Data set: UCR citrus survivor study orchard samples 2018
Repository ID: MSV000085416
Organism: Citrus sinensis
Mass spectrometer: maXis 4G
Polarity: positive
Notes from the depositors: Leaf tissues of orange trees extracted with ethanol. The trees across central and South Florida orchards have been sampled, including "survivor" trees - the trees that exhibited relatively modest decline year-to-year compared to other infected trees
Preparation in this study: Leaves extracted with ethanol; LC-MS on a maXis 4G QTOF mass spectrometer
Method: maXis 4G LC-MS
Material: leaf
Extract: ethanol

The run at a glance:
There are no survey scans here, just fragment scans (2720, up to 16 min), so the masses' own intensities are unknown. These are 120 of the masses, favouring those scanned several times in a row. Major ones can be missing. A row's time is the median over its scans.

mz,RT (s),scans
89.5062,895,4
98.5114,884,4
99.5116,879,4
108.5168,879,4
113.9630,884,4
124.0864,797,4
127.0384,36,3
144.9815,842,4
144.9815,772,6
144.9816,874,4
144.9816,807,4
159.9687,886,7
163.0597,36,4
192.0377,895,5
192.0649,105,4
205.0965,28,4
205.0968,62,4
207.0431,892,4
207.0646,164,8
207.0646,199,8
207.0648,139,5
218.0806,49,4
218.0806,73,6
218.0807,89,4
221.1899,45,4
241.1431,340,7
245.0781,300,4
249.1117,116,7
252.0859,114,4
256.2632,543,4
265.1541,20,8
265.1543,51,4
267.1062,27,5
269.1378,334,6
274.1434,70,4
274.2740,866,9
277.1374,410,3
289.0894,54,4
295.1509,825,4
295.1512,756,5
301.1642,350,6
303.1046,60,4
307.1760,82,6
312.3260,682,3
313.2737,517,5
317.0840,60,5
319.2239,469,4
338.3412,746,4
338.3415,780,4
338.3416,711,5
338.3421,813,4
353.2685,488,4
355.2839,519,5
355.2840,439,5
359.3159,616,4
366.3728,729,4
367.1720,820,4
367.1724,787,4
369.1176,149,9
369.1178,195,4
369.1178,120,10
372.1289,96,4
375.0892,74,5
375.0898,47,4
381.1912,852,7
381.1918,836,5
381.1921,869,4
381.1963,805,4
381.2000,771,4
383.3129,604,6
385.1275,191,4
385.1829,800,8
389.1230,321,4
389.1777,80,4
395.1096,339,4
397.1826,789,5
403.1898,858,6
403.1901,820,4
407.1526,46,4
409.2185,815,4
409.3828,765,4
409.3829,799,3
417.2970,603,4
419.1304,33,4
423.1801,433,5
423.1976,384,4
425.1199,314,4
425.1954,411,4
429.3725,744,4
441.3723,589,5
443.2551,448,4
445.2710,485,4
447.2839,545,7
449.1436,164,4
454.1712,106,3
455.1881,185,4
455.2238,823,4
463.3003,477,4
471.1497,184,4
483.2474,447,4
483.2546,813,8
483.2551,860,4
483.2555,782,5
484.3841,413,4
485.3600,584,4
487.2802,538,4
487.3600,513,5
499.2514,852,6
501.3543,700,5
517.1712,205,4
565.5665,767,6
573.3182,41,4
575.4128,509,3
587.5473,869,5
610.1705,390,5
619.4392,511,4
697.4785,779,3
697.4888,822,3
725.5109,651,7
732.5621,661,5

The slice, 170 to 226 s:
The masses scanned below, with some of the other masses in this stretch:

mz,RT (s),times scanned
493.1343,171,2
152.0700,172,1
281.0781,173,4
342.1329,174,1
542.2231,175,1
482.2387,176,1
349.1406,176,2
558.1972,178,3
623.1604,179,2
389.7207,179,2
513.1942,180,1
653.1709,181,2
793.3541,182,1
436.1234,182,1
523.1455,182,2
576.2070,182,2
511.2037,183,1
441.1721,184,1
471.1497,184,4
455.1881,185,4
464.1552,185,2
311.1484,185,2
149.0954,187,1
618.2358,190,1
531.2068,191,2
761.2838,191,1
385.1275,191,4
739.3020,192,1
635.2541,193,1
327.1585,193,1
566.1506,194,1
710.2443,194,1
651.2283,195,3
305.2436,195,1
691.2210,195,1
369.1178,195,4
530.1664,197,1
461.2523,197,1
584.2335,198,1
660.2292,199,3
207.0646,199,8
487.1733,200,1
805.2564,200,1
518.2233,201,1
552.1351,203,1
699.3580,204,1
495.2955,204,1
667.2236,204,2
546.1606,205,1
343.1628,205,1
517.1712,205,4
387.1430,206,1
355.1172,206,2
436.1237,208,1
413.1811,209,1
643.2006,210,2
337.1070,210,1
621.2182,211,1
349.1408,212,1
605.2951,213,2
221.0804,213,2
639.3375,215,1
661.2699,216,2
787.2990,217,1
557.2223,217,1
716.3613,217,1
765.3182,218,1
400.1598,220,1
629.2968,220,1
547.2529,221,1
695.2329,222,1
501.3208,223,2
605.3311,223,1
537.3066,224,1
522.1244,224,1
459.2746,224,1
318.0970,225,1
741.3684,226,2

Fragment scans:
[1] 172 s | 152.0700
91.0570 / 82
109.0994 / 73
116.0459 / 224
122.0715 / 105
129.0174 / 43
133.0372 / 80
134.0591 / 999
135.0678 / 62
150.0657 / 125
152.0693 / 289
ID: Ion C8H10NO2+, likely [M+H]+ of C8H9NO2; structure open. This scan alone may not settle the call. (p = 0.90).
Chance of each structure for C8H9NO2 [M+H]+:
- N-Methylanthranilic Acid, CNc1ccccc1C(=O)O (0.30)
- not listed (0.70)
Fragment ions:
- 134.0591 C8H8NO+ (loss of H2O)

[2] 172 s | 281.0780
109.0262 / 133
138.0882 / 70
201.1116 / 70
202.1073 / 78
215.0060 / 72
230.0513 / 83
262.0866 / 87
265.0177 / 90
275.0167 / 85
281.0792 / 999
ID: Ion formula probably C15H14NaO4+. This scan alone may not settle the call.

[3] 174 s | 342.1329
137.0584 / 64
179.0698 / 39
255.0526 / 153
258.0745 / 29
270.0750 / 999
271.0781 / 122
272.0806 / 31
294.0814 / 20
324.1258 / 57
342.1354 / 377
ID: Ion C19H20NO5+, likely [M+H]+ of C19H19NO5; structure open. (p = 0.91).
Fragment ions:
- 137.0584 C8H9O2+
- 255.0526 C14H9NO4+•
- 270.0750 C15H12NO4+ (loss of C4H8O)
- 342.1354 C19H20NO5+ (precursor)

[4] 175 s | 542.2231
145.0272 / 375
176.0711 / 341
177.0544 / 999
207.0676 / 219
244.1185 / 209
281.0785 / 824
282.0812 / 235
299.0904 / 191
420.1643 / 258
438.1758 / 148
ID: Ion formula probably C25H36NO12+. (p = 0.81).
Fragment ions:
- 145.0272 C9H5O2+
- 176.0711 C10H10NO2+
- 177.0544 C10H9O3+
- 207.0676 C14H9NO+•
- 244.1185 C11H18NO5+
- 281.0785 C17H13O4+
- 420.1643 C21H26NO8+ (loss of C4H10O4)
- 438.1758 C21H28NO9+ (loss of C4H8O3)

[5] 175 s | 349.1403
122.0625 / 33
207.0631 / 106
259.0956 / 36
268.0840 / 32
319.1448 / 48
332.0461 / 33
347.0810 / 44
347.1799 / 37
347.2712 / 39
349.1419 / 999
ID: Ion formula probably C20H22NaO4+. This scan alone may not settle the call.

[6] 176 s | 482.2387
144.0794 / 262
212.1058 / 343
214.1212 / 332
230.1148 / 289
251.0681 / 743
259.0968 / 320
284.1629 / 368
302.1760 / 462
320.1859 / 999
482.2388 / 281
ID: Ion formula probably C24H36NO9+. (p = 0.65).
Fragment ions:
- 144.0794 C10H10N+
- 212.1058 C14H14NO+
- 214.1212 C14H16NO+
- 251.0681 C16H11O3+
- 259.0968 C15H15O4+
- 284.1629 C18H22NO2+ (loss of C6H14O7)
- 302.1760 C18H24NO3+ (loss of C6H12O6)
- 320.1859 C18H26NO4+ (loss of C6H10O5)
- 482.2388 C24H36NO9+ (precursor)

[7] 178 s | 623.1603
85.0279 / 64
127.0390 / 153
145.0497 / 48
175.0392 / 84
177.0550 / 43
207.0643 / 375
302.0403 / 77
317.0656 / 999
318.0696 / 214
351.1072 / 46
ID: [M+H]+ of C28H30O16; a weak lead is COc1cc(-c2oc3cc(O)cc(O)c3c(=O)c2OC2OC(COC(=O)CC(C)(O)CC(=O)O)C(O)C(O)C2O)ccc1O or something close to it. (p = 0.55).
Fragment ions:
- 85.0279 C4H5O2+
- 127.0390 C6H7O3+
- 145.0497 C6H9O4+
- 175.0392 C10H7O3+
- 177.0550 C10H9O3+
- 207.0643 C11H11O4+
- 317.0656 C16H13O7+
- 351.1072 C17H19O8+

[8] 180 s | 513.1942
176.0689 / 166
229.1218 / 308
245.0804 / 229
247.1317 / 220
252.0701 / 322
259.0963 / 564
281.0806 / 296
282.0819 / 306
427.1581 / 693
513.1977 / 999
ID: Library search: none. No formula scored well.

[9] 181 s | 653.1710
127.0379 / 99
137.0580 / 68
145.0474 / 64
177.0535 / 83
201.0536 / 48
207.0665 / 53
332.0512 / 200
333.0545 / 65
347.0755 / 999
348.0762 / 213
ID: Ion formula C29H33O17+; adduct and structure open. (p = 1.00).
Fragment ions:
- 127.0379 C6H7O3+
- 137.0580 C8H9O2+
- 177.0535 C10H9O3+
- 201.0536 C12H9O3+
- 332.0512 C16H12O8+•
- 347.0755 C17H15O8+

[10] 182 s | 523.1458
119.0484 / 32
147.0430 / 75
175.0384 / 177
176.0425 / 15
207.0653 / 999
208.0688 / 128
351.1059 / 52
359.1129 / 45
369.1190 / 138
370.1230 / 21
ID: Ion C24H27O13+, likely [M+H]+ of C24H26O13; structure open. (p = 0.99). Likely class: Organooxygen compounds.
Fragment ions:
- 147.0430 C9H7O2+
- 175.0384 C10H7O3+
- 207.0653 C11H11O4+
- 351.1059 C17H19O8+ (loss of C7H8O5)
- 359.1129 C19H19O7+ (loss of C5H8O6)
- 369.1190 C17H21O9+ (loss of C7H6O4)

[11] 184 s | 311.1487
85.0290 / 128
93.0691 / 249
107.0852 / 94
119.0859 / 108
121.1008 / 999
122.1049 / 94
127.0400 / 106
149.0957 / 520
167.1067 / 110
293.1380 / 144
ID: Ion formula C16H23O6+; adduct and structure open. (p = 1.00).
Fragment ions:
- 85.0290 C4H5O2+
- 93.0691 C7H9+
- 107.0852 C8H11+
- 119.0859 C9H11+ (loss of C7H12O6)
- 121.1008 C9H13+ (loss of C7H10O6)
- 149.0957 C10H13O+ (loss of C6H10O5)
- 167.1067 C10H15O2+ (loss of C6H8O4)
- 293.1380 C16H21O5+ (loss of H2O)

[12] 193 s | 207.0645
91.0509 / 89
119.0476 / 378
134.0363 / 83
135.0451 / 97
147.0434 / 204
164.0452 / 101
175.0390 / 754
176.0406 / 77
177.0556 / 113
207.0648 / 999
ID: Ion formula C11H11O4+; adduct and structure open. Possibly formed in the source. (p = 1.00).
Fragment ions:
- 119.0476 C8H7O+ (loss of C3H4O3)
- 134.0363 C8H6O2+•
- 147.0434 C9H7O2+ (loss of C2H4O2)
- 164.0452 C9H8O3+•
- 175.0390 C10H7O3+ (loss of CH4O)
- 207.0648 C11H11O4+ (precursor)

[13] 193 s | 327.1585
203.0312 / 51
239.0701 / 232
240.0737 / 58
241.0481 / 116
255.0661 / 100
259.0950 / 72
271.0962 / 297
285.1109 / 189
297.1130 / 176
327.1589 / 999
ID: Ion C20H23O4+, likely [M+H]+ of C20H22O4; structure open. (p = 0.99).
Chance of each structure for C20H22O4 [M+H]+:
- Dentatin, C=CC(C)(C)c1c2c(c(OC)c3ccc(=O)oc13)C=CC(C)(C)O2 (0.29)
- C=CC(C)(C)c1c(OC)c2c(c3ccc(=O)oc13)OC(C)(C)C=C2 (0.17)
- not listed (0.54)
Fragment ions:
- 239.0701 C15H11O3+ (loss of C5H12O)
- 241.0481 C14H9O4+ (loss of C6H14)
- 259.0950 C15H15O4+ (loss of C5H8)
- 271.0962 C16H15O4+ (loss of C4H8)
- 285.1109 C17H17O4+ (loss of C3H6)
- 297.1130 C18H17O4+ (loss of C2H6)
- 327.1589 C20H23O4+ (precursor)

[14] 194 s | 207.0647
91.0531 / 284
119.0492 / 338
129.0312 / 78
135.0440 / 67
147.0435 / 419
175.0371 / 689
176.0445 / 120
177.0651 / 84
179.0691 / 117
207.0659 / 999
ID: Ion formula C11H11O4+; adduct and structure open. (p = 1.00). Likely class: Cinnamic acids and derivatives. Possibly formed in the source.
Fragment ions:
- 91.0531 C7H7+ (loss of C4H4O4)
- 119.0492 C8H7O+ (loss of C3H4O3)
- 135.0440 C8H7O2+ (loss of C3H4O2)
- 147.0435 C9H7O2+ (loss of C2H4O2)
- 175.0371 C10H7O3+ (loss of CH4O)
- 179.0691 C10H11O3+ (loss of CO)
- 207.0659 C11H11O4+ (precursor)

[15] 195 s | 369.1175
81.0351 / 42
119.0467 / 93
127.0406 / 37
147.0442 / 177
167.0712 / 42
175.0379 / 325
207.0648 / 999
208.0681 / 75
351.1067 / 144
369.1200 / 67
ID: Ion formula C17H21O9+; adduct and structure open. (p = 1.00). Likely class: Cinnamic acids and derivatives.
Fragment ions:
- 147.0442 C9H7O2+
- 175.0379 C10H7O3+ (loss of C7H14O6)
- 207.0648 C11H11O4+ (loss of C6H10O5)
- 351.1067 C17H19O8+ (loss of H2O)
- 369.1200 C17H21O9+ (precursor)

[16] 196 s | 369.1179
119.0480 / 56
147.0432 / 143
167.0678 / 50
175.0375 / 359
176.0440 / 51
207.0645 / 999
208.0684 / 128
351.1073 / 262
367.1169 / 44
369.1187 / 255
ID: Ion formula C17H21O9+; adduct and structure open. (p = 1.00). Likely class: Cinnamic acids and derivatives.
Fragment ions:
- 119.0480 C8H7O+
- 147.0432 C9H7O2+
- 175.0375 C10H7O3+ (loss of C7H14O6)
- 207.0645 C11H11O4+ (loss of C6H10O5)
- 351.1073 C17H19O8+ (loss of H2O)

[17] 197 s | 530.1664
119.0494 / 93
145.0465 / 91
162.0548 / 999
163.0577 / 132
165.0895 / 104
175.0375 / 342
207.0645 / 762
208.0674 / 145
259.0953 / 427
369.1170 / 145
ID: Ion C26H28NO11+, likely [M+H]+ of C26H27NO11; structure open. This scan alone may not settle the call. (p = 0.90).
Fragment ions:
- 119.0494 C8H7O+
- 162.0548 C9H8NO2+
- 165.0895 C10H13O2+
- 175.0375 C10H7O3+
- 207.0645 C11H11O4+
- 259.0953 C15H15O4+
- 369.1170 C17H21O9+ (loss of C9H7NO2)

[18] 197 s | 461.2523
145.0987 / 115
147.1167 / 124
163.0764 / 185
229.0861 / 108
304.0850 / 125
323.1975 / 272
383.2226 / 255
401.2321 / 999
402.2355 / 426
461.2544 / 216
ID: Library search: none. No formula scored well. Neutral losses: C2H4O2 to 401.2321. Fragments with one fitting formula: 147.1167 C11H15+.

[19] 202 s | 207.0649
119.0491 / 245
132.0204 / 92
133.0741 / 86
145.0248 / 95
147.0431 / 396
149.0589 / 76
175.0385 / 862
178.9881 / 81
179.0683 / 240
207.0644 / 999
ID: Ion formula C11H11O4+; adduct and structure open. (p = 1.00). Likely class: Cinnamic acids and derivatives.
Fragment ions:
- 119.0491 C8H7O+ (loss of C3H4O3)
- 147.0431 C9H7O2+ (loss of C2H4O2)
- 149.0589 C9H9O2+ (loss of C2H2O2)
- 175.0385 C10H7O3+ (loss of CH4O)
- 179.0683 C10H11O3+ (loss of CO)
- 207.0644 C11H11O4+ (precursor)

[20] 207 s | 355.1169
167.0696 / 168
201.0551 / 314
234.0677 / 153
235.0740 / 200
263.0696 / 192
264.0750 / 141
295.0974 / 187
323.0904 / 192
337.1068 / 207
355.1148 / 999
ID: Ion formula C20H19O6+; adduct and structure open. (p = 0.98).
Fragment ions:
- 167.0696 C9H11O3+ (loss of C11H8O3)
- 201.0551 C12H9O3+ (loss of C8H10O3)
- 234.0677 C16H10O2+•
- 235.0740 C16H11O2+ (loss of C4H8O4)
- 263.0696 C17H11O3+ (loss of C3H8O3)
- 264.0750 C17H12O3+•
- 323.0904 C19H15O5+ (loss of CH4O)
- 337.1068 C20H17O5+ (loss of H2O)
- 355.1148 C20H19O6+ (precursor)

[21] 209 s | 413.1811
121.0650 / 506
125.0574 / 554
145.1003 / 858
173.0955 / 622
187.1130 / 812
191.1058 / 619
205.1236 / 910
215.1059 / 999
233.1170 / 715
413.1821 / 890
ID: Ion formula C20H29O9+; adduct and structure open. (p = 1.00).
Fragment ions:
- 121.0650 C8H9O+
- 145.1003 C11H13+
- 173.0955 C12H13O+
- 191.1058 C12H15O2+
- 215.1059 C14H15O2+ (loss of C6H14O7)
- 233.1170 C14H17O3+ (loss of C6H12O6)
- 413.1821 C20H29O9+ (precursor)

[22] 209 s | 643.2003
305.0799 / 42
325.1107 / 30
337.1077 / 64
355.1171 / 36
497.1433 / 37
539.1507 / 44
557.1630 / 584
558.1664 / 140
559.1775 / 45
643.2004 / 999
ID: Level 3: C30H36O14 | [M+Na]+ | COc1cc(C2Oc3c(OC)cc(C=CC(=O)OCC4OC(OC(C)(C)C(=O)O)C(O)C(O)C4O)cc3C2CO)ccc1O or isomer. Class: Phenylpropanoids and polyketides / 2-arylbenzofuran flavonoids.
Fragment ions:
- 305.0799 C19H13O4+
- 643.2004 C30H36NaO14+ (precursor)

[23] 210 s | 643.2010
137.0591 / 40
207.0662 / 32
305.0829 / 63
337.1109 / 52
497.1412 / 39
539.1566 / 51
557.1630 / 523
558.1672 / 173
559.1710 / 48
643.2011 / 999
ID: [M+Na]+ of C30H36O14; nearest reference COc1cc(C2Oc3c(OC)cc(C=CC(=O)OCC4OC(OC(C)(C)C(=O)O)C(O)C(O)C4O)cc3C2CO)ccc1O, or a close isomer. Class: Phenylpropanoids and polyketides / 2-arylbenzofuran flavonoids.
Fragment ions:
- 137.0591 C8H9O2+
- 305.0829 C10H18NaO9+
- 643.2011 C30H36NaO14+ (precursor)

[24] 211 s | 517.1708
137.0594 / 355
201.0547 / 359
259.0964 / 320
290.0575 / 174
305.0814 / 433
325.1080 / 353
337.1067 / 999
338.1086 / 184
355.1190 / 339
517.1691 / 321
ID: Ion formula C26H29O11+; adduct and structure open. (p = 0.99). Likely class: 2-arylbenzofuran flavonoids.
Fragment ions:
- 137.0594 C8H9O2+
- 201.0547 C12H9O3+
- 259.0964 C15H15O4+
- 290.0575 C18H10O4+•
- 305.0814 C19H13O4+
- 325.1080 C19H17O5+ (loss of C7H12O6)
- 337.1067 C20H17O5+ (loss of C6H12O6)
- 517.1691 C26H29O11+ (precursor)

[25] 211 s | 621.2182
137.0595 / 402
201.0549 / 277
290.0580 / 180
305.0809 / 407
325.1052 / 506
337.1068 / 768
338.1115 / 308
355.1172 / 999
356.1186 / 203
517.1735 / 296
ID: Elutes with scan 22, and the two masses fit one molecule, C30H36O14, as [M+Na]+ there and [M+H]+ here. [M+H]+ of C30H36O14; a weak lead is COc1cc(C2Oc3c(OC)cc(C=CC(=O)OCC4OC(OC(C)(C)C(=O)O)C(O)C(O)C4O)cc3C2CO)ccc1O or something close to it. (p = 0.56). Likely class: 2-arylbenzofuran flavonoids.
Fragment ions:
- 137.0595 C8H9O2+
- 201.0549 C12H9O3+
- 290.0580 C18H10O4+•
- 305.0809 C19H13O4+
- 325.1052 C19H17O5+
- 337.1068 C20H17O5+
- 355.1172 C20H19O6+

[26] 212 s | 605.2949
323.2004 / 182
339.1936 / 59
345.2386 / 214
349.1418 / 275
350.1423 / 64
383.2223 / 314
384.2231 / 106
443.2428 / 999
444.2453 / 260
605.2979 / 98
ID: Ion C32H45O11+, likely [M+H]+ of C32H44O11; structure open. (p = 0.71).
Chance of each structure for C32H44O11 [M+H]+:
- CC(=O)OC1C(c2ccc(=O)oc2)C2(C)CCC3C(CCC4CC(OC5OC(CO)C(O)C(O)C5O)CCC43C)C23OC13 (0.23)
- CC(=O)OC1CC2(O)C3CCC4=CC(OC5OC(CO)C(O)C(O)C5O)CCC4(C)C3CCC2(C)C1c1ccc(=O)oc1 (0.07)
- not listed (0.70)
Fragment ions:
- 323.2004 C22H27O2+
- 339.1936 C22H27O3+
- 345.2386 C22H33O3+
- 383.2223 C24H31O4+
- 443.2428 C26H35O6+ (loss of C6H10O5)
- 605.2979 C32H45O11+ (precursor)

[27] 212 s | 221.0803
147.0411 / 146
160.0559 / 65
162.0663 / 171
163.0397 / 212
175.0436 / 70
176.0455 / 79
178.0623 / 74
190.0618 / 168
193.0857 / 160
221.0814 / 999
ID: [M+H-H2O]+ of C12H14O5: 3,4,5-Trimethoxycinnamic acid, COc1cc(C=CC(=O)O)cc(OC)c1OC. (p = 0.95). Likely class: Cinnamic acids and derivatives.
Chance of each structure for C12H14O5 [M+H-H2O]+:
- 3,4,5-Trimethoxycinnamic acid, COc1cc(C=CC(=O)O)cc(OC)c1OC (0.95)
- not listed (0.05)
Fragment ions:
- 162.0663 C10H10O2+•
- 176.0455 C10H8O3+•
- 178.0623 C10H10O3+•
- 190.0618 C11H10O3+•
- 193.0857 C11H13O3+ (loss of CO)
- 221.0814 C12H13O4+ (precursor)

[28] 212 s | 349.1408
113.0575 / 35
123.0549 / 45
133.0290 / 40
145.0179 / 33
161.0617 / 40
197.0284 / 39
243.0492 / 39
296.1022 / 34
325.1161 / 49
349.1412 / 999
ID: Ion formula probably C20H22NaO4+. This scan alone may not settle the call.

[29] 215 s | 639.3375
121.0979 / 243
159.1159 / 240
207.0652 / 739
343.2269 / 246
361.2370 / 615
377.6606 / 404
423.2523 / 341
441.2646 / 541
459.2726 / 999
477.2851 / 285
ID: Ion formula probably C33H51O12+. (p = 0.81).
Fragment ions:
- 159.1159 C12H15+
- 207.0652 C11H11O4+
- 343.2269 C22H31O3+
- 361.2370 C22H33O4+
- 459.2726 C27H39O6+ (loss of C6H12O6)
- 477.2851 C27H41O7+ (loss of C6H10O5)

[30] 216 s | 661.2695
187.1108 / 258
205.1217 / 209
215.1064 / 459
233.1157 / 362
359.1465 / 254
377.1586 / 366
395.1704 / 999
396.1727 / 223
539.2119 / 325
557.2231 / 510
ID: Ion C30H45O16+, likely [M+H]+ of C30H44O16; structure open. (p = 0.87).
Fragment ions:
- 187.1108 C13H15O+
- 205.1217 C13H17O2+
- 215.1064 C14H15O2+
- 233.1157 C14H17O3+
- 359.1465 C20H23O6+
- 377.1586 C20H25O7+
- 395.1704 C20H27O8+
- 539.2119 C26H35O12+ (loss of C4H10O4)
- 557.2231 C26H37O13+ (loss of C4H8O3)

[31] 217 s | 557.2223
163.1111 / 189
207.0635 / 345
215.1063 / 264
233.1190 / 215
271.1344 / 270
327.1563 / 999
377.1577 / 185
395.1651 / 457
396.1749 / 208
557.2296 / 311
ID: Ion formula probably C26H37O13+. (p = 0.62).
Fragment ions:
- 163.1111 C11H15O+
- 207.0635 C11H11O4+
- 215.1063 C14H15O2+
- 327.1563 C20H23O4+
- 377.1577 C20H25O7+ (loss of C6H12O6)
- 396.1749 C20H28O8+•

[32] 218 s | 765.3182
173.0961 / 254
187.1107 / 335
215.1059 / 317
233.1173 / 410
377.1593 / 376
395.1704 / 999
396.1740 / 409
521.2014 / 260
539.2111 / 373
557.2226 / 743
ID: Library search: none. No formula scored well.

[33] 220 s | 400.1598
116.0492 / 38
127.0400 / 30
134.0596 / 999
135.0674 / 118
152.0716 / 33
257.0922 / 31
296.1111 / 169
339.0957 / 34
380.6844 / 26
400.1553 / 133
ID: Ion formula probably C18H26NO9+. (p = 0.58).
Chance of each structure for C18H25NO9 [M+H]+:
- CNc1ccccc1C(=O)OCC1OC(OC(C)(C)C(=O)O)C(O)C(O)C1O (in silico) (0.11)
- not listed (0.89)
Fragment ions:
- 134.0596 C8H8NO+
- 135.0674 C8H9NO+•
- 296.1111 C14H18NO6+ (loss of C4H8O3)
- 400.1553 C18H26NO9+ (precursor)

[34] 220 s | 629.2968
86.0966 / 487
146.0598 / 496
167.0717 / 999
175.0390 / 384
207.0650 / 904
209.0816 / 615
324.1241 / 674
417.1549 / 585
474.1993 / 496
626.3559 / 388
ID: Ion formula probably C35H41N4O7+. This scan alone may not settle the call. (p = 0.68).
Fragment ions:
- 86.0966 C5H12N+
- 146.0598 C9H8NO+
- 167.0717 C12H9N+•
- 175.0390 C10H7O3+
- 209.0816 C12H9N4+
- 324.1241 C22H16N2O+•
- 417.1549 C23H21N4O4+
- 474.1993 C27H28N3O5+ (loss of C8H13NO2)

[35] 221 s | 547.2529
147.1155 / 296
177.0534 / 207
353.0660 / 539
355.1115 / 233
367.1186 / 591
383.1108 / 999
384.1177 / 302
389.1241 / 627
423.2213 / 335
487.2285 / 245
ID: Ion formula C29H39O10+; adduct and structure open. This scan alone may not settle the call. Some main peaks are unassigned, so the spectrum may be mixed.

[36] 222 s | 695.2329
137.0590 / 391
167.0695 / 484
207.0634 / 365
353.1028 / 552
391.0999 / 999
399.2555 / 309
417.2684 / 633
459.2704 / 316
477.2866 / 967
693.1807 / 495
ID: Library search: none. No formula scored well.

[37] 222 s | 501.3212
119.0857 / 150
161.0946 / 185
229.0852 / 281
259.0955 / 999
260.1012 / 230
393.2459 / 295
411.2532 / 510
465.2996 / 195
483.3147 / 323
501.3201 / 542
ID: Ion formula C30H45O6+; adduct and structure open. (p = 0.96).
Chance of each structure for C30H44O6 [M+H]+:
- CC(CC(O)C(O)C(C)(C)O)C1=C2C=CC3C4(C)CCC(=O)C(C)(C)C4CC(=O)C3(C)C2(C)CC1=O (0.06)
- Globostellatic acid L, M, CC(C=CC(O)C(C)(C)O)=CC=CC(C)=C1C(=O)CC2C1(C)CCC1C2(C)CCC(O)C1(C)C(=O)O (0.04)
- not listed (0.90)
Fragment ions:
- 119.0857 C9H11+
- 161.0946 C11H13O+
- 229.0852 C14H13O3+
- 259.0955 C15H15O4+
- 411.2532 C26H35O4+ (loss of C4H10O2)
- 465.2996 C30H41O4+ (loss of 2 H2O)
- 501.3201 C30H45O6+ (precursor)

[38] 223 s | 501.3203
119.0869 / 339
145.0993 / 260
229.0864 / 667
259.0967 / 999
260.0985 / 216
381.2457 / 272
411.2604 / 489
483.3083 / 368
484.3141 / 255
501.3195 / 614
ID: Ion formula C30H45O6+; adduct and structure open.

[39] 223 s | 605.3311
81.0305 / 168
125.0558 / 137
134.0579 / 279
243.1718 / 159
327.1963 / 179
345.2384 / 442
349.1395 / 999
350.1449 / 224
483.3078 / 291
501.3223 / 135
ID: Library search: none. No formula scored well.

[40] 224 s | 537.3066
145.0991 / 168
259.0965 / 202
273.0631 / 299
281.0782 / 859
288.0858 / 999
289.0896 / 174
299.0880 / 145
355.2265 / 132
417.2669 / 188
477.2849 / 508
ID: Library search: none. No formula scored well. Neutral losses: C2H4O2 to 477.2849.

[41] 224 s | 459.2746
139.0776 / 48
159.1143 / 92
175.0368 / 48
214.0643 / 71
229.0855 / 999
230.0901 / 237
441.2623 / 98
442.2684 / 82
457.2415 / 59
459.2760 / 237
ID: Ion formula probably C27H39O6+. This scan alone may not settle the call. (p = 0.82).
Fragment ions:
- 229.0855 C14H13O3+
- 441.2623 C27H37O5+ (loss of H2O)
- 459.2760 C27H39O6+ (precursor)

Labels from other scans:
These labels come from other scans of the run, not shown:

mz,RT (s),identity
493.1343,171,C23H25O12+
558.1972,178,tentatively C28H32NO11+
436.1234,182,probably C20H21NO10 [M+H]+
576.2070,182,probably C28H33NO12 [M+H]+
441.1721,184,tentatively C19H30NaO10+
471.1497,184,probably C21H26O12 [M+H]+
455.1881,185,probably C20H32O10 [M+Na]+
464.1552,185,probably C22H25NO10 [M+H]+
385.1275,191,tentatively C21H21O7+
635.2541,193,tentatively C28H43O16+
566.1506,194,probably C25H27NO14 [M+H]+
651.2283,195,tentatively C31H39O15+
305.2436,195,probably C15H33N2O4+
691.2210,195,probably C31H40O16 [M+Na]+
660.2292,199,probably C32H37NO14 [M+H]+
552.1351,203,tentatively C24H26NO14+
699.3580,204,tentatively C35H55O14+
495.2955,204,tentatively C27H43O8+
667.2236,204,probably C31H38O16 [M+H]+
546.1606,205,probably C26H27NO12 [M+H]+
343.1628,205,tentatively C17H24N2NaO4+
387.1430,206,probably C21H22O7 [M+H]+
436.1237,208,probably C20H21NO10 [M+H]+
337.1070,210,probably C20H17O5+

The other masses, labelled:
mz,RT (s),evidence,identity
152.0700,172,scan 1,probably C8H9NO2 [M+H]+
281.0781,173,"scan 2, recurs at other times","tentatively C15H14NaO4+ (perhaps background, or a peak's tail)"
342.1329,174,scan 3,probably C19H19NO5 [M+H]+
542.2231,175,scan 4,tentatively C25H36NO12+
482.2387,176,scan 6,tentatively C24H36NO9+
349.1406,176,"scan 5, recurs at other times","tentatively C20H22NaO4+ (perhaps background, or a peak's tail)"
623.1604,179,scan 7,"tentatively COc1cc(-c2oc3cc(O)cc(O)c3c(=O)c2OC2OC(COC(=O)CC(C)(O)CC(=O)O)C(O)C(O)C2O)ccc1O or an isomer, C28H30O16 [M+H]+"
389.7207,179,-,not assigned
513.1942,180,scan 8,not assigned
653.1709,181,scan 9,C29H33O17+
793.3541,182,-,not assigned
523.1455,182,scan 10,probably C24H26O13 [M+H]+
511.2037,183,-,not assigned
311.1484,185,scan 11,C16H23O6+
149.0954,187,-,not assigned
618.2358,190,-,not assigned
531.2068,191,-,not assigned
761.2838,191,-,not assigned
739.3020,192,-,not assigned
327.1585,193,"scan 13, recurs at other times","probably C20H22O4 [M+H]+ (perhaps background, or a peak's tail)"
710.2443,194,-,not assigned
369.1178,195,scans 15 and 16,C17H21O9+
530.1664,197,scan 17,probably C26H27NO11 [M+H]+
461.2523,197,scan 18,not assigned
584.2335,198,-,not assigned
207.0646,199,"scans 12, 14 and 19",C11H11O4+
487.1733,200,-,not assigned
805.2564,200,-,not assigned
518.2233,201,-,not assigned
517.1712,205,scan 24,C26H29O11+
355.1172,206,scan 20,C20H19O6+
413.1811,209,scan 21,C20H29O9+
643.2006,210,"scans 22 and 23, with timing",probably [M+Na]+ of the molecule that gives 621.2182 (C30H36O14)
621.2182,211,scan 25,"tentatively COc1cc(C2Oc3c(OC)cc(C=CC(=O)OCC4OC(OC(C)(C)C(=O)O)C(O)C(O)C4O)cc3C2CO)ccc1O or an isomer, C30H36O14 [M+H]+"
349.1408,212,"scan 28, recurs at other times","tentatively C20H22NaO4+ (perhaps background, or a peak's tail)"
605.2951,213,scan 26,probably C32H44O11 [M+H]+
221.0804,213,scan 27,"3,4,5-Trimethoxycinnamic acid, C12H14O5 [M+H-H2O]+"
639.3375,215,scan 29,tentatively C33H51O12+
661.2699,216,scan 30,probably C30H44O16 [M+H]+
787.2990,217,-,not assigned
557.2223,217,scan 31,tentatively C26H37O13+
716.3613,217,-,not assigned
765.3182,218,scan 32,not assigned
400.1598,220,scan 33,tentatively C18H26NO9+
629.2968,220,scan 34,tentatively C35H41N4O7+
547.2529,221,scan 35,probably C29H39O10+ (the spectrum may be mixed)
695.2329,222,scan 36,not assigned
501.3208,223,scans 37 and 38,C30H45O6+
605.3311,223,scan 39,not assigned
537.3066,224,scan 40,not assigned
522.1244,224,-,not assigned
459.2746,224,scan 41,tentatively C27H39O6+
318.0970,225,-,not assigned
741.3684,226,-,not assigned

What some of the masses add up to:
- At 211 s, 2 masses probably come from one molecule, tentatively COc1cc(C2Oc3c(OC)cc(C=CC(=O)OCC4OC(OC(C)(C)C(=O)O)C(O)C(O)C4O)cc3C2CO)ccc1O or an isomer (C30H36O14): 621.2182 [M+H]+ and 643.2006 [M+Na]+.